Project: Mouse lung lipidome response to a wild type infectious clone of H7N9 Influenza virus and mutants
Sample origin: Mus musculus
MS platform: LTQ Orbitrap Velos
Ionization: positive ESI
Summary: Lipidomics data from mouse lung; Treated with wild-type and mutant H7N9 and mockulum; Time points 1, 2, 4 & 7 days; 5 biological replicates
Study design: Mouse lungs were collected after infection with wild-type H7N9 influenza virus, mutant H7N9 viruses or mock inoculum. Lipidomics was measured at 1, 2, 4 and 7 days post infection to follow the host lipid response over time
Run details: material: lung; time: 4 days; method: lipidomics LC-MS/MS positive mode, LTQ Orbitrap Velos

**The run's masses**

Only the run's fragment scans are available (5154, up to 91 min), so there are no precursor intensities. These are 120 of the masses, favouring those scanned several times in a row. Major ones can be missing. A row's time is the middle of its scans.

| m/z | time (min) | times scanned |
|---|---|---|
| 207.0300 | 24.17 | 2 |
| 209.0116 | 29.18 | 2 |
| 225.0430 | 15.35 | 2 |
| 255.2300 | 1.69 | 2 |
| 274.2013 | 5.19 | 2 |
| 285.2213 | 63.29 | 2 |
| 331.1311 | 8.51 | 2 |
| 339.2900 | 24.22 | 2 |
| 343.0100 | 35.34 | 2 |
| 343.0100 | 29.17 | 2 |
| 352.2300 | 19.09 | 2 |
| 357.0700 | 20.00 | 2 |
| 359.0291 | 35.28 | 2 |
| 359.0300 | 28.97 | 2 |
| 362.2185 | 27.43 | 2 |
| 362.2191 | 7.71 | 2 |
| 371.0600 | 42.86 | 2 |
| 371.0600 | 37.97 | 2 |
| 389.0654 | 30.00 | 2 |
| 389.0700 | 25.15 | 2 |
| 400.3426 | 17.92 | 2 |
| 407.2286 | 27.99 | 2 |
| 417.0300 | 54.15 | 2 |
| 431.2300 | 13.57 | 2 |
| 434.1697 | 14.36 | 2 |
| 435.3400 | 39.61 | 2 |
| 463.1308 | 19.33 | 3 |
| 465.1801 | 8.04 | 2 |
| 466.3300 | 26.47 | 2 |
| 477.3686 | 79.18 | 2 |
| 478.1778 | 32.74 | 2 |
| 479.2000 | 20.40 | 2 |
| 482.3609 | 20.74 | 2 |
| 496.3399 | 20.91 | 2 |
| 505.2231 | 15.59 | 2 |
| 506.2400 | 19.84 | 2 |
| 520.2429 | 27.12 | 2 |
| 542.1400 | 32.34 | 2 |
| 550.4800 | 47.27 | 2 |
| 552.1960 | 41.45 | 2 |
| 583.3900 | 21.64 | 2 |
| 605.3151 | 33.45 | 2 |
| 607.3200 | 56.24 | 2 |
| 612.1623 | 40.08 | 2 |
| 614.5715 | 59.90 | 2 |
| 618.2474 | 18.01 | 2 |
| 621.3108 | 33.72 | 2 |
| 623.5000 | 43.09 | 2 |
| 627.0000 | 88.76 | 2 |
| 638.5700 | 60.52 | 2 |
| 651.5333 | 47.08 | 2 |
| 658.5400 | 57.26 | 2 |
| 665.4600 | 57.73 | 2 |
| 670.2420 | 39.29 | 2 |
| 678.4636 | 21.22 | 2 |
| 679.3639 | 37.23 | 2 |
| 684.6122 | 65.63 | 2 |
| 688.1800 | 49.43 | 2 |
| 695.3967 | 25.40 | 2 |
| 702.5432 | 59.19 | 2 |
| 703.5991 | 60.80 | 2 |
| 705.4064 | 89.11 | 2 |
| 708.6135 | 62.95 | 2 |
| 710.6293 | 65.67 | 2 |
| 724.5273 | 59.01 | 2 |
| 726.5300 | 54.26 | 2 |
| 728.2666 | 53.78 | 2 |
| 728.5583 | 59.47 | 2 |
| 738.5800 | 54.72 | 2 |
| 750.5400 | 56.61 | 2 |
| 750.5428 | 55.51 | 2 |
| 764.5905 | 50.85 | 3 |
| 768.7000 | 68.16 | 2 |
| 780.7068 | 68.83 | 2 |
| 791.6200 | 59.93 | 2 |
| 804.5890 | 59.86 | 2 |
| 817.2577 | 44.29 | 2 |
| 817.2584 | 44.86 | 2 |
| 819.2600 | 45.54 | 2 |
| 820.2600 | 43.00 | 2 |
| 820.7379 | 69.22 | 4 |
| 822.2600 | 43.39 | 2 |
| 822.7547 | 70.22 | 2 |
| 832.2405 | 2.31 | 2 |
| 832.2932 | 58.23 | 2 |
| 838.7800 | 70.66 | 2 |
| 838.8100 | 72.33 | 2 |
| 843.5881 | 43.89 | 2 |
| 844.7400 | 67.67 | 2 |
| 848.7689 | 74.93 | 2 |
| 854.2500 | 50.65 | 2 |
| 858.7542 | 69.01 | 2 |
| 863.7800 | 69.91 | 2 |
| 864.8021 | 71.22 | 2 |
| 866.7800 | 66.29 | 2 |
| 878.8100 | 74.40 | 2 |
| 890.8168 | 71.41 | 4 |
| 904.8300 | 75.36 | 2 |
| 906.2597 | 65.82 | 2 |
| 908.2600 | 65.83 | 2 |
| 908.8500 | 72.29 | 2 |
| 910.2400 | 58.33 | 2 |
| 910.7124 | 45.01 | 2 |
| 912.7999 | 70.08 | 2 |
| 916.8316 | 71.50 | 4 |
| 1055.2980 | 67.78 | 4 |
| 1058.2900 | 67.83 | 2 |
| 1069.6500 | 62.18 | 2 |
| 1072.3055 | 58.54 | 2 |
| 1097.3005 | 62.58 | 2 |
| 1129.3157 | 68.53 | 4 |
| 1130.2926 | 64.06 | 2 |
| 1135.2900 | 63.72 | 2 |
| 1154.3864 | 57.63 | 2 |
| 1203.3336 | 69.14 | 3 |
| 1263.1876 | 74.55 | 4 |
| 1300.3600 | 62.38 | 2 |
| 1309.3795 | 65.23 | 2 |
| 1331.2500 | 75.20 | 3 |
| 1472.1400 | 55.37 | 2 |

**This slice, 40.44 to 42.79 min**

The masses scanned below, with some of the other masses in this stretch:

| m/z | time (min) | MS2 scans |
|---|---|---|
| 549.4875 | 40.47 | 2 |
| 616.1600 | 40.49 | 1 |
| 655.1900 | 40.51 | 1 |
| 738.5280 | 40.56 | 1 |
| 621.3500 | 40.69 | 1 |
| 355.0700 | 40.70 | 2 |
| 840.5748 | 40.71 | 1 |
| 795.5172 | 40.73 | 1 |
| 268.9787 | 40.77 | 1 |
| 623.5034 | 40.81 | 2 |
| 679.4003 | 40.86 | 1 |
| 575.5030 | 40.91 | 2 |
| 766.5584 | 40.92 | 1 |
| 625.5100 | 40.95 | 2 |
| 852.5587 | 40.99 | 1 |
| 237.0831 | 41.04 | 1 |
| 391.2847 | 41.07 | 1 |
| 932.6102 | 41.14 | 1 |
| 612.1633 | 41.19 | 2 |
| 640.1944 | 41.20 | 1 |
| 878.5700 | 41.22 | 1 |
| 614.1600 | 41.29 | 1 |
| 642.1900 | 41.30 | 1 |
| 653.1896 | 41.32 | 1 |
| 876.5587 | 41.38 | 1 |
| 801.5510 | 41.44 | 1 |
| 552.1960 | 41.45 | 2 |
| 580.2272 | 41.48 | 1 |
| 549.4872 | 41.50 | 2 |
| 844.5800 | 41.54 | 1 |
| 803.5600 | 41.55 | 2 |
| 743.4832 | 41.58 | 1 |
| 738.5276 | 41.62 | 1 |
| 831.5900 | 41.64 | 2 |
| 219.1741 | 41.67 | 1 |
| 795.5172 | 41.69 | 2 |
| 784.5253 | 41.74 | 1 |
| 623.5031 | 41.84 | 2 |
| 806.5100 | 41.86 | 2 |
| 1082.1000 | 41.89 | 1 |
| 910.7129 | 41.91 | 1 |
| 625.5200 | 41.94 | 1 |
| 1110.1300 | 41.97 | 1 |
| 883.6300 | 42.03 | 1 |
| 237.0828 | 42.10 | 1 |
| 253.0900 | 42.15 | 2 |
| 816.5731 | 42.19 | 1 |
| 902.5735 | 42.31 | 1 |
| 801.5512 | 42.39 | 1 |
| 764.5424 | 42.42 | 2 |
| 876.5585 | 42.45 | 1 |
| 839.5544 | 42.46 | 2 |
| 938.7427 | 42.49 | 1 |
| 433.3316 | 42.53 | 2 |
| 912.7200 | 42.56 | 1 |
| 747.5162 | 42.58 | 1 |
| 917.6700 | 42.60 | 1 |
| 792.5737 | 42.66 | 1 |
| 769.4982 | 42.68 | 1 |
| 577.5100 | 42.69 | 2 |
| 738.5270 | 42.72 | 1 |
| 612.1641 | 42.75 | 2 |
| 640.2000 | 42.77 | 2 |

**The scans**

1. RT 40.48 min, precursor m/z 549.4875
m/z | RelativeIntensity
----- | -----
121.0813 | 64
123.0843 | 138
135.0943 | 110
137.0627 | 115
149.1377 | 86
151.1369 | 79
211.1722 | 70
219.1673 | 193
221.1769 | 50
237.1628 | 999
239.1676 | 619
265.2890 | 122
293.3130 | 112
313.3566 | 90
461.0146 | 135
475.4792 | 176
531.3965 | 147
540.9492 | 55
The ion is C35H65O4+. A better scan would help confirm this.

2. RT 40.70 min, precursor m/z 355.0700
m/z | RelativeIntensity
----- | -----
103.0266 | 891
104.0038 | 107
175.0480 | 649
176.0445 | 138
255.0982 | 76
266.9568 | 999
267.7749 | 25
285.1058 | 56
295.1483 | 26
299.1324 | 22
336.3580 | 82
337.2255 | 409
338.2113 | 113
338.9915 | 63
Reads as siloxane background ion. A better scan would help confirm this. Estimated probability 0.93.

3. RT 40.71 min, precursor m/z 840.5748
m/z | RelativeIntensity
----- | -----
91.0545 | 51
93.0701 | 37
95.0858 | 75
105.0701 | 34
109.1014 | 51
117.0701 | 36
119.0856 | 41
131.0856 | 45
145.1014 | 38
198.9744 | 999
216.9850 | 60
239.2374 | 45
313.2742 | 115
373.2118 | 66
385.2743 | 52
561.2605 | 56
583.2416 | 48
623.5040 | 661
Best ion formula, uncertain: C46H83NO10P+. Estimated probability 0.66.
Annotated peaks: 91.0545: C7H7+ | 95.0858: C7H11+ | 109.1014: C8H13+ | 119.0856: C9H11+ | 131.0856: C10H11+ | 239.2374: C16H31O+ | 313.2742: C19H37O3+ | 385.2743: C25H37O3+

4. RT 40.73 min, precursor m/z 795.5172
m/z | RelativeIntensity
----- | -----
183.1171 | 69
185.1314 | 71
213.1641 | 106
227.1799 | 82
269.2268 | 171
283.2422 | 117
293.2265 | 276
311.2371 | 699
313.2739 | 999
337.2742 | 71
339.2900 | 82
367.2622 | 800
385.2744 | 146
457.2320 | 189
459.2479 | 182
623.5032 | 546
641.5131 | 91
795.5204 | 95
C44H76O10P+; most likely C44H77O11P as [M+H-H2O]+. No structure assigned. Estimated probability 0.96. Class: Glycerophospholipids.
Annotated peaks: 183.1171: C14H15+ | 213.1641: C16H21+ | 227.1799: C17H23+ | 269.2268: C20H29+ | 283.2422: C21H31+ | 293.2265: C22H29+ | 311.2371: C22H31O+ | 313.2739: C19H37O3+ | 337.2742: C21H37O3+ | 339.2900: C21H39O3+ | 385.2744: C25H37O3+ | 795.5204: precursor

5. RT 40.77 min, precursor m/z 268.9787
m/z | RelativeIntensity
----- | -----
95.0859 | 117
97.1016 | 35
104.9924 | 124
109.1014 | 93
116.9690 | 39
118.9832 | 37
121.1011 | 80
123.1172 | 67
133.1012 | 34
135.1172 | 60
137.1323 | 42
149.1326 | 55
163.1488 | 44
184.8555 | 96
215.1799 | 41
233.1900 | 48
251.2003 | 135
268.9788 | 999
No formula scored well. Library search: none.

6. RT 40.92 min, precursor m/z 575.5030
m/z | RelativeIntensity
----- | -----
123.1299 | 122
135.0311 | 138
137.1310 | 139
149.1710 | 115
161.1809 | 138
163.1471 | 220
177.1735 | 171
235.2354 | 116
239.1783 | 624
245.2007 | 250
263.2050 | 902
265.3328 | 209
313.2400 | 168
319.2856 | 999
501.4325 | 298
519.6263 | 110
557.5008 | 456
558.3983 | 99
Best ion formula, uncertain: C37H67O4+.

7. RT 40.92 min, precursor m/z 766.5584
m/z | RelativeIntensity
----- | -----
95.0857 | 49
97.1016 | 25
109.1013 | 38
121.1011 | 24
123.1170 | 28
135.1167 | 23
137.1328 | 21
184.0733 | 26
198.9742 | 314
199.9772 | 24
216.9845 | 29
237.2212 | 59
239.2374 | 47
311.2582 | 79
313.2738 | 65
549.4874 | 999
Best ion formula, uncertain: C40H81NO10P+. Estimated probability 0.54.
Annotated peaks: 95.0857: C7H11+ | 237.2212: C16H29O+ | 239.2374: C16H31O+ | 311.2582: C19H35O3+ | 313.2738: C19H37O3+ | 549.4874: C35H65O4+

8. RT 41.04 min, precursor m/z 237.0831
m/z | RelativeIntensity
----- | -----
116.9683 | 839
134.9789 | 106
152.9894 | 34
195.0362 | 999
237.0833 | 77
Reads as inorganic or metal-containing ion. Estimated probability 0.93.

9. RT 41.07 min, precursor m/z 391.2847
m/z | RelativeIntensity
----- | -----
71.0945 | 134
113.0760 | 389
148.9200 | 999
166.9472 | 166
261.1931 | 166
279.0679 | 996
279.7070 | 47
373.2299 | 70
Best ion formula, uncertain: C24H39O4+. A better scan would help confirm this. Much of the strong signal is not assigned to this ion.

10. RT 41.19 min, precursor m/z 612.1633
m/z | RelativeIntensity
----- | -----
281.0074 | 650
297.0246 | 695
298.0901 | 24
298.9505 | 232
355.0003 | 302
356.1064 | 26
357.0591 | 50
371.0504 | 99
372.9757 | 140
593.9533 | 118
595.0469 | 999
Reads as siloxane background ion. A better scan would help confirm this. Estimated probability 0.93.

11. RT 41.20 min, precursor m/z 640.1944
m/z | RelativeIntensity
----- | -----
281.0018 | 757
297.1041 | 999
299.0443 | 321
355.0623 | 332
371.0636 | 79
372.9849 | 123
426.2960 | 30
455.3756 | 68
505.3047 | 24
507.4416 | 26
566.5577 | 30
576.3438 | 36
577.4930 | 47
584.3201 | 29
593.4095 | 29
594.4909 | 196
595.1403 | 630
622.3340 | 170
Neutral losses: C2H7N to 595.1403. No formula scored well. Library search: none.

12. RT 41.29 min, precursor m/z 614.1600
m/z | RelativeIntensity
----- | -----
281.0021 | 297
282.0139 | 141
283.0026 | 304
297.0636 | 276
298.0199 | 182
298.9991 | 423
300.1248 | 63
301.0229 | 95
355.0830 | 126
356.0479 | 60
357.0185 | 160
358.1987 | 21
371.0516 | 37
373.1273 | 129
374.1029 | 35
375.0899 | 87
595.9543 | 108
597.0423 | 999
Reads as siloxane background ion. A better scan would help confirm this. Estimated probability 0.90.

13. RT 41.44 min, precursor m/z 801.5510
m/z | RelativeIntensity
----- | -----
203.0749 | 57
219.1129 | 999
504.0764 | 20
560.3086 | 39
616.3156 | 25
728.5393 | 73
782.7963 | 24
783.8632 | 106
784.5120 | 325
C48H73N4O6+; most likely C48H69N3O6 as [M+NH4]+. No structure assigned. Estimated probability 0.75. Class: Benzene and substituted derivatives. Another ion of the same compound would help confirm this.
Annotated peaks: 219.1129: C12H15N2O2+ | 728.5393: C46H70N3O4+ loss of C2H3NO2

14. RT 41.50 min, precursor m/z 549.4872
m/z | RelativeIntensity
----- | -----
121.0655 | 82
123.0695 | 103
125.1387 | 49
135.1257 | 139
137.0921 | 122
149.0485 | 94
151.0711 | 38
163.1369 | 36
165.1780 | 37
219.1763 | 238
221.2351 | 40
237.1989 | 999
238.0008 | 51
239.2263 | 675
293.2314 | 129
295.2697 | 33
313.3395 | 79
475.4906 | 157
The ion is C35H65O4+. A better scan would help confirm this.

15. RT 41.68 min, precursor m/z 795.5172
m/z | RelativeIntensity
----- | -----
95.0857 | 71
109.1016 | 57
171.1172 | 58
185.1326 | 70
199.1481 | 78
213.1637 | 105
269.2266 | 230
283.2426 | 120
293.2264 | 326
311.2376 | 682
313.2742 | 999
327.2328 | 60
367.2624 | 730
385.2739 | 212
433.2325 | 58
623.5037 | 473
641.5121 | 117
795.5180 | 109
C44H76O10P+; most likely C44H77O11P as [M+H-H2O]+. No structure assigned. Estimated probability 0.95. Class: Glycerophospholipids.
Annotated peaks: 95.0857: C7H11+ | 109.1016: C8H13+ | 171.1172: C13H15+ | 185.1326: C14H17+ | 199.1481: C15H19+ | 213.1637: C16H21+ | 269.2266: C20H29+ | 283.2426: C21H31+ | 293.2264: C22H29+ | 311.2376: C22H31O+ | 313.2742: C19H37O3+ | 327.2328: C22H31O2+ | 795.5180: precursor

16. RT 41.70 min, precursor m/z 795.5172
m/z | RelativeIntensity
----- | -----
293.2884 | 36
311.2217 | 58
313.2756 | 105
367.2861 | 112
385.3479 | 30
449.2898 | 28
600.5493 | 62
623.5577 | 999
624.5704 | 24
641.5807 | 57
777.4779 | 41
The ion is C44H76O10P+. A better scan would help confirm this.

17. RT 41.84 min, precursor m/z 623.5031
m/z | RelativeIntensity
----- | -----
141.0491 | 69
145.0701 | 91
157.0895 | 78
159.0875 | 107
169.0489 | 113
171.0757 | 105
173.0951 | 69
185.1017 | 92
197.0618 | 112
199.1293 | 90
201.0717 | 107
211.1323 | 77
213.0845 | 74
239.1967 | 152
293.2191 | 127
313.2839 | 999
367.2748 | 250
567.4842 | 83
The ion is C41H67O4+. A better scan would help confirm this. Much of the strong signal is not assigned to this ion.

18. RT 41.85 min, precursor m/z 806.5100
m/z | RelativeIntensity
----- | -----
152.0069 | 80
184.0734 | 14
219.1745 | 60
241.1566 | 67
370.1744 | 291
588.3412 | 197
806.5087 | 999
Tentatively CC(C)Cc1cc(Cn2c(=O)n(Cc3cc(CC(C)C)c(O)c(C(C)(C)C)c3)c(=O)n(Cc3cc(CC(C)C)c(O)c(C(C)(C)C)c3)c2=O)cc(C(C)(C)C)c1O or a related isomer (C48H69N3O6, [M+Na]+). Estimated probability 0.51. Class: Benzene and substituted derivatives.
Annotated peaks: 152.0069: C3H3N3NaO3+ | 219.1745: C15H23O+ | 241.1566: C15H22NaO+ | 370.1744: C18H25N3NaO4+ | 806.5087: precursor

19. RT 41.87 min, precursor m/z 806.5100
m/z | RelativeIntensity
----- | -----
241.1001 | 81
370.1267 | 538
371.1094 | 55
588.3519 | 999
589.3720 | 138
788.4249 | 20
C48H69N3NaO6+; most likely C48H69N3O6 as [M+Na]+. No structure assigned. Estimated probability 0.75. Class: Benzene and substituted derivatives. A better scan would help confirm this.
Annotated peaks: 370.1267: C18H21NNaO6+ | 588.3519: C34H49N2NaO5+• | 589.3720: C35H52NNaO5+•

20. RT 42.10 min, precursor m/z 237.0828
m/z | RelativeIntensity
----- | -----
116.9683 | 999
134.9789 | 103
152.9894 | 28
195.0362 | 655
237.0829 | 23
Reads as inorganic or metal-containing ion. Estimated probability 0.93.

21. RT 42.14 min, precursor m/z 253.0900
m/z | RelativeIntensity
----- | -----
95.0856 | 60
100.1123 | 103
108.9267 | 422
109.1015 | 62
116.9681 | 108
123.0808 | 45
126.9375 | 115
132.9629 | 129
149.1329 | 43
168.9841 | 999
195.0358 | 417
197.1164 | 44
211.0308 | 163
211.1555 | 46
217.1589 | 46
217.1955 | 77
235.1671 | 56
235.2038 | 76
Low-mass fragments fit 109.1015 C8H13+, 95.0856 C7H11+. No formula scored well. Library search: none.

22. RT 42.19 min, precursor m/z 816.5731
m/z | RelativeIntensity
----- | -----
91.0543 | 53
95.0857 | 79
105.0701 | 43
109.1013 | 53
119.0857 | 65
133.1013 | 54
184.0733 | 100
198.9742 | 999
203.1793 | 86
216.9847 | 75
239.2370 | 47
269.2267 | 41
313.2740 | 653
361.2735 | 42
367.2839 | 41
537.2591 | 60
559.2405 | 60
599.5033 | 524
Low-mass fragments fit 133.1013 C10H13+, 119.0857 C9H11+, 109.1013 C8H13+, 95.0857 C7H11+, 91.0543 C7H7+. No formula scored well. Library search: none.

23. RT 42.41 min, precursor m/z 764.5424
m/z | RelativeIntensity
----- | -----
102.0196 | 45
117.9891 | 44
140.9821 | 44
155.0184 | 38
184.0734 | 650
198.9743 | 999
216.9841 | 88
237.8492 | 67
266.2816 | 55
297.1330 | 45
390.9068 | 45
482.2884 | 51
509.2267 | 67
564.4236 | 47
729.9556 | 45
Tentatively the lipid PS 34:0 (C40H78NO10P, [M+H]+). Estimated probability 0.67.
Annotated peaks: 102.0196: C3H4NO3+ | 184.0734: C5H15NO4P+ | 297.1330: C15H21O6+ | 482.2884: C22H45NO8P+

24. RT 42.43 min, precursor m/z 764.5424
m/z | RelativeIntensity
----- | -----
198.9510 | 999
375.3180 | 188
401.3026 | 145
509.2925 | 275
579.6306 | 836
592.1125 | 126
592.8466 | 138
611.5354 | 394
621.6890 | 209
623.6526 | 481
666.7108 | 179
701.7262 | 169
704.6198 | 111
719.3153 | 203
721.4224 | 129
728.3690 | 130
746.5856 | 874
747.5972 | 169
Best ion formula, uncertain: C40H79NO10P+. Much of the strong signal is not assigned to this ion.

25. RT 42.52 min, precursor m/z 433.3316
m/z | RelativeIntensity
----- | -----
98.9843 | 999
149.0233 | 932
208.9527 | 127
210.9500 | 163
Best ion formula, uncertain: C27H45O4+. Much of the strong signal is not assigned to this ion.

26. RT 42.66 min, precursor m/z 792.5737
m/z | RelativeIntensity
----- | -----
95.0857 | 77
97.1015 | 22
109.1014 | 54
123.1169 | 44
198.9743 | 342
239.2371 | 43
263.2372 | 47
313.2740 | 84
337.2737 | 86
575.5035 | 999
Best ion formula, uncertain: C42H83NO10P+. Estimated probability 0.62.
Annotated peaks: 95.0857: C7H11+ | 109.1014: C8H13+ | 123.1169: C9H15+ | 239.2371: C16H31O+ | 263.2372: C18H31O+ | 313.2740: C19H37O3+ | 337.2737: C21H37O3+ | 575.5035: C37H67O4+

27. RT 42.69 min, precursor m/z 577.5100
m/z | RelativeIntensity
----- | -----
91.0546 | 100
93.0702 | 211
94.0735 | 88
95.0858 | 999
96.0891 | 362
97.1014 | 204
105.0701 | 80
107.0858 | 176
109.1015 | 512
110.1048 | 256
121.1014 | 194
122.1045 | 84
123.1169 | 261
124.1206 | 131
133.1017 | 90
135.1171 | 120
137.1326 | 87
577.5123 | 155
Low-mass fragments fit 137.1326 C10H17+, 135.1171 C10H15+, 133.1017 C10H13+, 123.1169 C9H15+, 121.1014 C9H13+, 109.1015 C8H13+, 107.0858 C8H11+, 105.0701 C8H9+, 97.1014 C7H13+, 95.0858 C7H11+, 93.0702 C7H9+, 91.0546 C7H7+. No formula scored well. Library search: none.

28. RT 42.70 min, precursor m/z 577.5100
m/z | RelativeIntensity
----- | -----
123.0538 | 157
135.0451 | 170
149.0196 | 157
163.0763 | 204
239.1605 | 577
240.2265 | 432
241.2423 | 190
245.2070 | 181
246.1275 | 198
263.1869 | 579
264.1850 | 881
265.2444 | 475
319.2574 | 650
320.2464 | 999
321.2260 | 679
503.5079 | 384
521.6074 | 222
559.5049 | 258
No formula scored well. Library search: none.

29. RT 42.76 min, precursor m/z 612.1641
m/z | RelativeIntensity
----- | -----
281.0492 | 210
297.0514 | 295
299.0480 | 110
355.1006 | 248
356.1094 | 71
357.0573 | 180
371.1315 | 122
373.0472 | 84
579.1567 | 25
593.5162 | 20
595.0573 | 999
Reads as siloxane background ion. A better scan would help confirm this. Estimated probability 0.93.

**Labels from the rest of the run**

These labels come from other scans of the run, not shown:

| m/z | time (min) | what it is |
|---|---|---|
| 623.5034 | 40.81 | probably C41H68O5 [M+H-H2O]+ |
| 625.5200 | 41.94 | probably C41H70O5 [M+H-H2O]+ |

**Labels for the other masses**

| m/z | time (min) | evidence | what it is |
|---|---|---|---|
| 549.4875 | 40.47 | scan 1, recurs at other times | probably C35H65O4+ (perhaps background, or a peak's tail) |
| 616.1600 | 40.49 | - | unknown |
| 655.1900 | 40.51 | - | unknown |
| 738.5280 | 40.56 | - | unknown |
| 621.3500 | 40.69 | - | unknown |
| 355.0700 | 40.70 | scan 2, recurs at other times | probably a siloxane background ion (perhaps background, or a peak's tail) |
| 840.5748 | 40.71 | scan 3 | tentatively C46H83NO10P+ |
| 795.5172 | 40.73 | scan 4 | probably C44H77O11P [M+H-H2O]+ |
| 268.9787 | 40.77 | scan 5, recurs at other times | unknown (perhaps background, or a peak's tail) |
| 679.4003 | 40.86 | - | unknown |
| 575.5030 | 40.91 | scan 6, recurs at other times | tentatively C37H67O4+ (perhaps background, or a peak's tail) |
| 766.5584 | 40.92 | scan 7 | tentatively C40H81NO10P+ |
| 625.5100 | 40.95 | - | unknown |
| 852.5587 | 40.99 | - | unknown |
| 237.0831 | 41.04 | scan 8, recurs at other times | probably an inorganic or metal-containing ion (perhaps background, or a peak's tail) |
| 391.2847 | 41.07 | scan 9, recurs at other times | tentatively C24H39O4+ (the spectrum may be mixed) (perhaps background, or a peak's tail) |
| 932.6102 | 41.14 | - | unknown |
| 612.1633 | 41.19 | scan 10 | probably a siloxane background ion |
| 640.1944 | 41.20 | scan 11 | unknown |
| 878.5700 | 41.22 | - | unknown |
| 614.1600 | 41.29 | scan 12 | probably a siloxane background ion |
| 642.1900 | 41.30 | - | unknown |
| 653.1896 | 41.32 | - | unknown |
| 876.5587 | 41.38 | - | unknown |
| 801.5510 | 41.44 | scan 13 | probably C48H69N3O6 [M+NH4]+ |
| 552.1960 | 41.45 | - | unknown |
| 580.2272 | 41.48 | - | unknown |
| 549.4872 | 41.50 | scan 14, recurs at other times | probably C35H65O4+ (perhaps background, or a peak's tail) |
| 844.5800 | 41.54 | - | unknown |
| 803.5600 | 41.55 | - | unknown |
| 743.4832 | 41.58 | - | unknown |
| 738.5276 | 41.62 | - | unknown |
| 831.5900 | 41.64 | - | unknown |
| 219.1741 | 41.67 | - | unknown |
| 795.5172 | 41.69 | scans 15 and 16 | probably C44H77O11P [M+H-H2O]+ |
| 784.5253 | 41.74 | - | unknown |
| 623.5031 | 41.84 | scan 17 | probably C41H67O4+ (the spectrum may be mixed) |
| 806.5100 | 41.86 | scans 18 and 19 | tentatively CC(C)Cc1cc(Cn2c(=O)n(Cc3cc(CC(C)C)c(O)c(C(C)(C)C)c3)c(=O)n(Cc3cc(CC(C)C)c(O)c(C(C)(C)C)c3)c2=O)cc(C(C)(C)C)c1O or an isomer, C48H69N3O6 [M+Na]+, usually a lab contaminant |
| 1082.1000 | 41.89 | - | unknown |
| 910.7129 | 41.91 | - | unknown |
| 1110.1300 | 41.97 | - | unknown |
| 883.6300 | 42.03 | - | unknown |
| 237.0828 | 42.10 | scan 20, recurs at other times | probably an inorganic or metal-containing ion (perhaps background, or a peak's tail) |
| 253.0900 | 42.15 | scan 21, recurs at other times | unknown (perhaps background, or a peak's tail) |
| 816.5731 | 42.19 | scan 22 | unknown |
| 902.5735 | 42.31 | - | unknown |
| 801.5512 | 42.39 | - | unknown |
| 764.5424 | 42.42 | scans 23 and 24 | tentatively PS 34:0, C40H78NO10P [M+H]+ |
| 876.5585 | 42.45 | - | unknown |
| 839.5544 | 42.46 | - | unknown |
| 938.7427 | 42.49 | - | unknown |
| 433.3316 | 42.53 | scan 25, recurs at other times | tentatively C27H45O4+ (the spectrum may be mixed) (perhaps background, or a peak's tail) |
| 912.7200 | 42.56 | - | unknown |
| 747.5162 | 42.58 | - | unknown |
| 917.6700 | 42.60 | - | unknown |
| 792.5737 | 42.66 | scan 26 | tentatively C42H83NO10P+ |
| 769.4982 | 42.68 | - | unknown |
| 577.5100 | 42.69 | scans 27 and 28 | unknown |
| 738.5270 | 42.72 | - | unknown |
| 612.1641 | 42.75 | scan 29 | probably a siloxane background ion |
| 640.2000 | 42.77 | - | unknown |